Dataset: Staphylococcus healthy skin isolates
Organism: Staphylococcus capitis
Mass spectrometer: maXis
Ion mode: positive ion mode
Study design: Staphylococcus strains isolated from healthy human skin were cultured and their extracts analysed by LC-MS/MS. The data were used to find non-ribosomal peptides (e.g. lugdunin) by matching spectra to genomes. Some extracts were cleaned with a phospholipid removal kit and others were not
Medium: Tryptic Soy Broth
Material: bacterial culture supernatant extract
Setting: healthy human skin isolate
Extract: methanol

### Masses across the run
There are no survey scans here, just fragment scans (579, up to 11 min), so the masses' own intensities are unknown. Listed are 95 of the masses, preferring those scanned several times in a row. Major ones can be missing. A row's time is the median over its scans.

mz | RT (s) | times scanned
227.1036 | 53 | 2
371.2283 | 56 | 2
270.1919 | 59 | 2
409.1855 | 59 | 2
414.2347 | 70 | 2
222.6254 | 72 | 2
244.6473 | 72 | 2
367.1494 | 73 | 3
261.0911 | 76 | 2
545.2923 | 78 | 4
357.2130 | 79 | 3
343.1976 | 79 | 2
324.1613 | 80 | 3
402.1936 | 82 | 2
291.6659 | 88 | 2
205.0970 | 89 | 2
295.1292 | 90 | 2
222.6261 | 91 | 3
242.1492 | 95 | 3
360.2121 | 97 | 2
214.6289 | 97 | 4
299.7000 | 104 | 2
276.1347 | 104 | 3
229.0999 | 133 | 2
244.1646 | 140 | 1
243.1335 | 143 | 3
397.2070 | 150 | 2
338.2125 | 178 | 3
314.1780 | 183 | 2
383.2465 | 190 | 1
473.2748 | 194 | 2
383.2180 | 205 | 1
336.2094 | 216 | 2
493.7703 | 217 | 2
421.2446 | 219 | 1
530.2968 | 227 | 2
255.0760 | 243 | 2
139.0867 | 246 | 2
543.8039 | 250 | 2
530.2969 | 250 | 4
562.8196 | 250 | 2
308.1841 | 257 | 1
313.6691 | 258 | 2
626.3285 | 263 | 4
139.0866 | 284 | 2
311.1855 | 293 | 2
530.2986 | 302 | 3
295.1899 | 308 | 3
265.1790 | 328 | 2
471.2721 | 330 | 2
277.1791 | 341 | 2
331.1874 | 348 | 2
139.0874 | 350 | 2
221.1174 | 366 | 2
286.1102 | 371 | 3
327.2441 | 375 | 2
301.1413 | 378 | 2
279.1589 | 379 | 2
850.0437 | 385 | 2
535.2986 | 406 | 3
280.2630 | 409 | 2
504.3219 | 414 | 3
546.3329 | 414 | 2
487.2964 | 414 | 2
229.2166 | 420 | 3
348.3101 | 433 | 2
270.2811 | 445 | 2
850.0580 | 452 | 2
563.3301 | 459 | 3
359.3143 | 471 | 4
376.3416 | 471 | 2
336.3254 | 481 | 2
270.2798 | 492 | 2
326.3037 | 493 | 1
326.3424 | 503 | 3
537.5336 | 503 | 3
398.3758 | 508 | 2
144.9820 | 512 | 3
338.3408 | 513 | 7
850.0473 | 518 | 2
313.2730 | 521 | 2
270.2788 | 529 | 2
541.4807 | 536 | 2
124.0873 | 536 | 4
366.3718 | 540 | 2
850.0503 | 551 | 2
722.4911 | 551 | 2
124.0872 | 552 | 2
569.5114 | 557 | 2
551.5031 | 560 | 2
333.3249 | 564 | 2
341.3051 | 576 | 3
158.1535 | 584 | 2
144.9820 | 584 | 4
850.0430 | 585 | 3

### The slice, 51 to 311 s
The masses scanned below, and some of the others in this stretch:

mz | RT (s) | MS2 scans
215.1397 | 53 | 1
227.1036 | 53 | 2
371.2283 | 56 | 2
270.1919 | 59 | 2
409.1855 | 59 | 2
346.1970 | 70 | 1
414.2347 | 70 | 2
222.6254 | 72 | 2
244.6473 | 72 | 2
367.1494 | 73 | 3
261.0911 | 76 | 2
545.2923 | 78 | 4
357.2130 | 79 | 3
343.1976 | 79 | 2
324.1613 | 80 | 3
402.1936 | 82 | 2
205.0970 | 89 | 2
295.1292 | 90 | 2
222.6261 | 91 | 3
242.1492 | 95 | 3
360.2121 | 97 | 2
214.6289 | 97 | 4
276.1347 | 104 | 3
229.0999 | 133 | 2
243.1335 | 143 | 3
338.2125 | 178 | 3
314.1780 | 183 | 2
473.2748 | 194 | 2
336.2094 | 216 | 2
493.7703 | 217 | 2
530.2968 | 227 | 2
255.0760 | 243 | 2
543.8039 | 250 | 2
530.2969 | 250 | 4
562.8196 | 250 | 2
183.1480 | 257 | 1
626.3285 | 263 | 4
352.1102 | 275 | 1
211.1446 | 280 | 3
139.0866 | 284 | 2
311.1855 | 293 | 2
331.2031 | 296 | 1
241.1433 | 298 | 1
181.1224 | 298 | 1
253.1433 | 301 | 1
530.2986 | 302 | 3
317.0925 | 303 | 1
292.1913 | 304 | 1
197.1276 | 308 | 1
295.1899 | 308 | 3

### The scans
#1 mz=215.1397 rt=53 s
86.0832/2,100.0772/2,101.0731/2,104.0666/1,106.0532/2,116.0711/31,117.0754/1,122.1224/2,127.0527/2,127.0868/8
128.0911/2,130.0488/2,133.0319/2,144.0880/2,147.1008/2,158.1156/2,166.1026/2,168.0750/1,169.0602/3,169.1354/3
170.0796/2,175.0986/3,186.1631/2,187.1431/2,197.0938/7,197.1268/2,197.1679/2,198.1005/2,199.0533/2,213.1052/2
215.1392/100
Likely formula C10H18N2O3 ([M+H]+, ion C10H19N2O3+). Likely class: Carboxylic acids and derivatives.
Peak assignments: 100.0772: C5H10NO+; 116.0711: C5H10NO2+ (loss of C5H9NO); 127.0868: C6H11N2O+ (loss of C4H8O2); 130.0488: C5H8NO3+ (loss of C5H11N); 147.1008: C7H15O3+ (loss of C3H4N2); 158.1156: C8H16NO2+ (loss of C2H3NO); 170.0796: C8H12NO3+ (loss of C2H7N); 187.1431: C9H19N2O2+ (loss of CO); 197.1268: C10H17N2O2+ (loss of H2O); 215.1392: precursor

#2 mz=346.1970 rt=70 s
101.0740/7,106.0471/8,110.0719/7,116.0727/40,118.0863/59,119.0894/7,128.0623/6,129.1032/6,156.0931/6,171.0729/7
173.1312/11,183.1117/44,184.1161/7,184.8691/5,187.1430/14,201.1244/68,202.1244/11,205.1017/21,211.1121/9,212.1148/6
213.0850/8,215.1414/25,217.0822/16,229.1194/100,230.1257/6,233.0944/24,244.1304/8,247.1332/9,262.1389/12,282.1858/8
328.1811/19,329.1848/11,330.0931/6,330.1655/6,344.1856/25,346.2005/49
[M+H]+ of C15H27N3O6; a weak lead is Glu-Val-Val, CC(C)C(NC(=O)C(NC(=O)C(N)CCC(=O)O)C(C)C)C(=O)O or something close to it.
Candidates for C15H27N3O6 [M+H]+, with the chance of each: Glu-Val-Val, CC(C)C(NC(=O)C(NC(=O)C(N)CCC(=O)O)C(C)C)C(=O)O (0.36); other (0.64)
Peak assignments: 110.0719: C5H8N3+; 118.0863: C5H12NO2+; 129.1032: C6H13N2O+; 173.1312: C13H17+; 183.1117: C9H15N2O2+; 187.1430: C9H19N2O2+; 201.1244: C9H17N2O3+; 202.1244: C13H16NO+; 213.0850: C9H13N2O4+; 217.0822: C8H13N2O5+; 229.1194: C10H17N2O4+; 233.0944: C12H13N2O3+; 244.1304: C10H18N3O4+; 262.1389: C10H20N3O5+ (loss of C5H8O); 330.1655: C14H24N3O6+ (loss of CH4); 346.2005: precursor

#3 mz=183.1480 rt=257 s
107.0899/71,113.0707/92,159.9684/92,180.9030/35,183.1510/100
Ion formula probably C10H19N2O+. Possibly formed in the source.

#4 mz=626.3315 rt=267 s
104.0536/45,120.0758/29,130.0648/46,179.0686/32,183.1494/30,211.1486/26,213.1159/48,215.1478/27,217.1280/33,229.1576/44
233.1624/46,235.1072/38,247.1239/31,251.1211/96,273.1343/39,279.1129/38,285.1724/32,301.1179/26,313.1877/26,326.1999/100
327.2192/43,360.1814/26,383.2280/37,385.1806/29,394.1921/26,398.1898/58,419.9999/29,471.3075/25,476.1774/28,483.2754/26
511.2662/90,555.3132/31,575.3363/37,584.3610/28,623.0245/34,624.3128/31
Likely formula C31H43N7O7 ([M+H]+, ion C31H44N7O7+). A better scan would help confirm this.
Peak assignments: 120.0758: C3H10N3O2+; 130.0648: C9H8N+; 183.1494: C10H19N2O+; 217.1280: C8H17N4O3+; 229.1576: C16H21O+; 235.1072: C12H15N2O3+; 247.1239: C17H15N2+; 251.1211: C9H19N2O6+; 279.1129: C17H15N2O2+; 555.3132: C30H43N4O6+ (loss of CHN3O)

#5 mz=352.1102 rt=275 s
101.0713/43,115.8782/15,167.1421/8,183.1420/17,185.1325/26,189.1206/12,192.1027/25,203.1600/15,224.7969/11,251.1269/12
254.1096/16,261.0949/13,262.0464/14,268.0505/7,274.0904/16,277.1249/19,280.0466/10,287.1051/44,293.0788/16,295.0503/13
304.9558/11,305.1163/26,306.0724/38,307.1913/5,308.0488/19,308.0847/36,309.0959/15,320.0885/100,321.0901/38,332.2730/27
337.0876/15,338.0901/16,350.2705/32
Formula candidates: C16H19FN3O3S+, score 0.78; C19H18N3O2S+, score 0.22. The first would be C16H18FN3O3S as [M+H]+. If C16H19FN3O3S+: fragment formulas: 320.0885 C15H15FN3O2S+, 308.0847 C14H15FN3O2S+, 308.0488 C13H11FN3O3S+, 306.0724 C14H13FN3O2S+, 268.0505 C14H10N3OS+, 262.0464 C12H9FN3OS+, 101.0713 C4H9N2O+.

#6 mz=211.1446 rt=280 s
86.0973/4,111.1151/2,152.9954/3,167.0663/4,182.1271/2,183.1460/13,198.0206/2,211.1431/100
The ion is C11H19N2O2+. A better scan would help confirm this.

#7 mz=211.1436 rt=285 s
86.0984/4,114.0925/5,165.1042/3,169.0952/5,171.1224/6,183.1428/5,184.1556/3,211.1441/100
The ion is C11H19N2O2+. A better scan would help confirm this.

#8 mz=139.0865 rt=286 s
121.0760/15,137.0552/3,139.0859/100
Likely formula C7H10N2O ([M+H]+, ion C7H11N2O+). A better scan would help confirm this.
Peak assignments: 121.0760: C7H9N2+ (loss of H2O); 139.0859: precursor

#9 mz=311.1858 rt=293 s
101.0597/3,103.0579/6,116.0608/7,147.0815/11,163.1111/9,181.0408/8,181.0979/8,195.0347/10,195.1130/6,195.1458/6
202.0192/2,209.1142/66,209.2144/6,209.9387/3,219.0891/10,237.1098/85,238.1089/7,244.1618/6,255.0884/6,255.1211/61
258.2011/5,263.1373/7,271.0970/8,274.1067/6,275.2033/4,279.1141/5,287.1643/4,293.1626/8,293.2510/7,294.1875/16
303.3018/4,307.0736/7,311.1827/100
Ion formula probably C17H27O5+. A better scan would help confirm this.
Peak assignments: 101.0597: C5H9O2+; 147.0815: C10H11O+; 163.1111: C11H15O+; 237.1098: C13H17O4+ (loss of C4H10O); 255.1211: C13H19O5+ (loss of C4H8); 311.1827: precursor

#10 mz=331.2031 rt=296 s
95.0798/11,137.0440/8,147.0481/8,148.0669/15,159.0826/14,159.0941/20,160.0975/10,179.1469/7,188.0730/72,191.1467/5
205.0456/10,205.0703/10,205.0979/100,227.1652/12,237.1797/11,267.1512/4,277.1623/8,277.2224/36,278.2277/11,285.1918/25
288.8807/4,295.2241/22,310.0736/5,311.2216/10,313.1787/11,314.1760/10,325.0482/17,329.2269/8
Ion formula probably C19H27N2O3+. Much of the strong signal is not assigned to this ion.

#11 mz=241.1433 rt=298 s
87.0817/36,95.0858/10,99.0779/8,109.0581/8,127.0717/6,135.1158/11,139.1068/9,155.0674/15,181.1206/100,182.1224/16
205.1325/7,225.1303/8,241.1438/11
Ion formula probably C13H21O4+. Another ion of the same compound would help confirm this.
Peak assignments: 87.0817: C5H11O+; 95.0858: C7H11+; 135.1158: C10H15+; 181.1206: C11H17O2+ (loss of C2H4O2); 241.1438: precursor

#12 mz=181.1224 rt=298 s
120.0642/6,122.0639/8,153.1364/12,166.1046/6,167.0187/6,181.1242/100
Ion formula probably C11H17O2+. A better scan would help confirm this.

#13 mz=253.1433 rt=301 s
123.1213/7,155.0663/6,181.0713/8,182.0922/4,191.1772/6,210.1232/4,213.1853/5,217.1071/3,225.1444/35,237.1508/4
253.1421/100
The ion is C14H21O4+. A better scan would help confirm this.

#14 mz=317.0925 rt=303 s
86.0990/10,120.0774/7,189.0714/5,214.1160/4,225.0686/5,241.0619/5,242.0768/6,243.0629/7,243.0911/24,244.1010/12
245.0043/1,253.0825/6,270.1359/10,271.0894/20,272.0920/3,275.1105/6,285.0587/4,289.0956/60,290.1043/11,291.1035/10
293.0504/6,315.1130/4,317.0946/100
Likely formula C19H12N2O3 ([M+H]+, ion C19H13N2O3+). A better scan would help confirm this.
Candidates for C19H12N2O3 [M+H]+, with the chance of each: 1-benzoyl-9H-pyrido[3,4-b]indole-3-carboxylic acid, O=C(O)c1cc2c([nH]c3ccccc32)c(C(=O)c2ccccc2)n1 (0.36); O=Cc1c2[nH]c3ccc(O)cc3c2cc2[nH]c3ccc(O)cc3c12 (0.06); O=Cc1c2[nH]c3ccc(O)cc3c2cc2[nH]c3c(O)cccc3c12 (0.05); O=Cc1c2[nH]c3c(O)cccc3c2cc2[nH]c3ccc(O)cc3c12 (0.04); other (0.49)
Peak assignments: 189.0714: C15H9+; 243.0911: C17H11N2+ (loss of C2H2O3); 271.0894: C18H11N2O+ (loss of CH2O2); 289.0956: C18H13N2O2+ (loss of CO); 317.0946: precursor

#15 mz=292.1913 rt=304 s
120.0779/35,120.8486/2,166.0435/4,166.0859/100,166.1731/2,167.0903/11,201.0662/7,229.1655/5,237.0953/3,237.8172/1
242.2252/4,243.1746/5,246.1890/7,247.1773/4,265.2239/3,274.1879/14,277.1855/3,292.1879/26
Likely formula C17H25NO3 ([M+H]+, ion C17H26NO3+). A better scan would help confirm this.
Candidates for C17H25NO3 [M+H]+, with the chance of each: Phe-C8:0, CCCCCCCC(=O)NC(Cc1ccccc1)C(=O)O (0.17); other (0.83)
Peak assignments: 166.0859: C9H12NO2+; 292.1879: precursor

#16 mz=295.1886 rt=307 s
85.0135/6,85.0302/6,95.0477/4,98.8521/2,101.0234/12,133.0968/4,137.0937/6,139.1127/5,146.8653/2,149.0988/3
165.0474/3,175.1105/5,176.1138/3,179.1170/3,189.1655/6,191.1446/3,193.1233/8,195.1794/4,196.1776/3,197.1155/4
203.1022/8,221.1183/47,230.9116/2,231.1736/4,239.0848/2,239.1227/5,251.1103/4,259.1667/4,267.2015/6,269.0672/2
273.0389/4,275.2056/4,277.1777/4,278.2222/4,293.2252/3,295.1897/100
Likely formula C17H26O4 ([M+H]+, ion C17H27O4+).
Peak assignments: 85.0302: C4H5O2+; 95.0477: C6H7O+; 101.0234: C4H5O3+; 139.1127: C9H15O+; 175.1105: C12H15O+; 189.1655: C14H21+; 191.1446: C13H19O+; 193.1233: C12H17O2+; 197.1155: C11H17O3+ (loss of C6H10O); 221.1183: C13H17O3+ (loss of C4H10O); 231.1736: C16H23O+ (loss of CH2O2 + H2O); 259.1667: C17H23O2+ (loss of 2 H2O); 277.1777: C17H25O3+ (loss of H2O); 295.1897: precursor

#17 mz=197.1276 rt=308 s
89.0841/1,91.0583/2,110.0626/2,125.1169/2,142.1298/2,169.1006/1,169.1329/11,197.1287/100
Ion formula probably C10H17N2O2+.
Peak assignments: 169.1329: C9H17N2O+ (loss of CO); 197.1287: precursor

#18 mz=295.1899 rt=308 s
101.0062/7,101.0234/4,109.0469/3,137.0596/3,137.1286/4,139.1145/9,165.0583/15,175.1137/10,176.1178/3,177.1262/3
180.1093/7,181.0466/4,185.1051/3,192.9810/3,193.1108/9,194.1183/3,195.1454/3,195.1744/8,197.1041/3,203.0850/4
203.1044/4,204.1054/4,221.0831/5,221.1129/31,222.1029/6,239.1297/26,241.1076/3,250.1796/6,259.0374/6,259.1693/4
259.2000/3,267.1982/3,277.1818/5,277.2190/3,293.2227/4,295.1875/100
Ion formula probably C17H27O4+.

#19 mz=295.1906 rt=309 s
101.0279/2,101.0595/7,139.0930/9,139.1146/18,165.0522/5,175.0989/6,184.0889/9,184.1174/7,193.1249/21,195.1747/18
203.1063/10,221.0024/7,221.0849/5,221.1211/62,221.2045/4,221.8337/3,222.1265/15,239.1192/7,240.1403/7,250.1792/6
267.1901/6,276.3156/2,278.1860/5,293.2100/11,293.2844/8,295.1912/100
The ion is C17H27O4+. A better scan would help confirm this.

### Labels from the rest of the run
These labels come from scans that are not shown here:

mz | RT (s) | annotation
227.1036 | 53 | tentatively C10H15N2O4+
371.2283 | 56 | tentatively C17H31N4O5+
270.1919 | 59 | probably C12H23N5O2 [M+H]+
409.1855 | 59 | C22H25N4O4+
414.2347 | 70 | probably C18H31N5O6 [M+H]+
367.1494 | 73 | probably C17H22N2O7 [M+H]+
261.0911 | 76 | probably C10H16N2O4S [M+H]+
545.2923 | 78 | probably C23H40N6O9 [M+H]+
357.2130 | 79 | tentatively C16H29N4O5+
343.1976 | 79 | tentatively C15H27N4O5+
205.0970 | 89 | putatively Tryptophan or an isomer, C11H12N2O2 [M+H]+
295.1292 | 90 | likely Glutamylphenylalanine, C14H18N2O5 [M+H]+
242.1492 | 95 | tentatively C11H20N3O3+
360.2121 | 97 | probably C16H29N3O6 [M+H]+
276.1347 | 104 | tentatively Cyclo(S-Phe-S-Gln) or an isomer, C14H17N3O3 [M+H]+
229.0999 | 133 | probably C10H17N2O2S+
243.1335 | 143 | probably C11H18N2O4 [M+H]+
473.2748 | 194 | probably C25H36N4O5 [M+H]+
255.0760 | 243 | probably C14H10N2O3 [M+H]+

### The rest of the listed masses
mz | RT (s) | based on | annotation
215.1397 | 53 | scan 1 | probably C10H18N2O3 [M+H]+
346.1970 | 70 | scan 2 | tentatively Glu-Val-Val or an isomer, C15H27N3O6 [M+H]+
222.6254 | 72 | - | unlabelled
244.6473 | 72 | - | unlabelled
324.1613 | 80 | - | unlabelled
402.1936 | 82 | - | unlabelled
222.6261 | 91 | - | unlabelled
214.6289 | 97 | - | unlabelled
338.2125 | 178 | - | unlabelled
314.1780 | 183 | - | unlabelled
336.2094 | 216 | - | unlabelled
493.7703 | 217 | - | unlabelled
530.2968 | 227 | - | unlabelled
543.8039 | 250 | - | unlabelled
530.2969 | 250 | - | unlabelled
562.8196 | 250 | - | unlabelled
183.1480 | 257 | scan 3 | tentatively C10H19N2O+
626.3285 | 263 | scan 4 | probably C31H43N7O7 [M+H]+
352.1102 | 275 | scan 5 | unlabelled
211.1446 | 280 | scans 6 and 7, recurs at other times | probably C11H19N2O2+ (perhaps background, or a peak's tail)
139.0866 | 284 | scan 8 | probably C7H10N2O [M+H]+
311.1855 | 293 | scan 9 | tentatively C17H27O5+
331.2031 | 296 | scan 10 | tentatively C19H27N2O3+ (the spectrum may be mixed)
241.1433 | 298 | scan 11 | tentatively C13H21O4+
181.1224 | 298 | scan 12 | tentatively C11H17O2+
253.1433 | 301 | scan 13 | probably C14H21O4+
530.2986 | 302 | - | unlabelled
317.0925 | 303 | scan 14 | probably C19H12N2O3 [M+H]+
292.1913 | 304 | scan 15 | probably C17H25NO3 [M+H]+
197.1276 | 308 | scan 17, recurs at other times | tentatively C10H17N2O2+ (perhaps background, or a peak's tail)
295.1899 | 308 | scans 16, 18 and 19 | probably C17H26O4 [M+H]+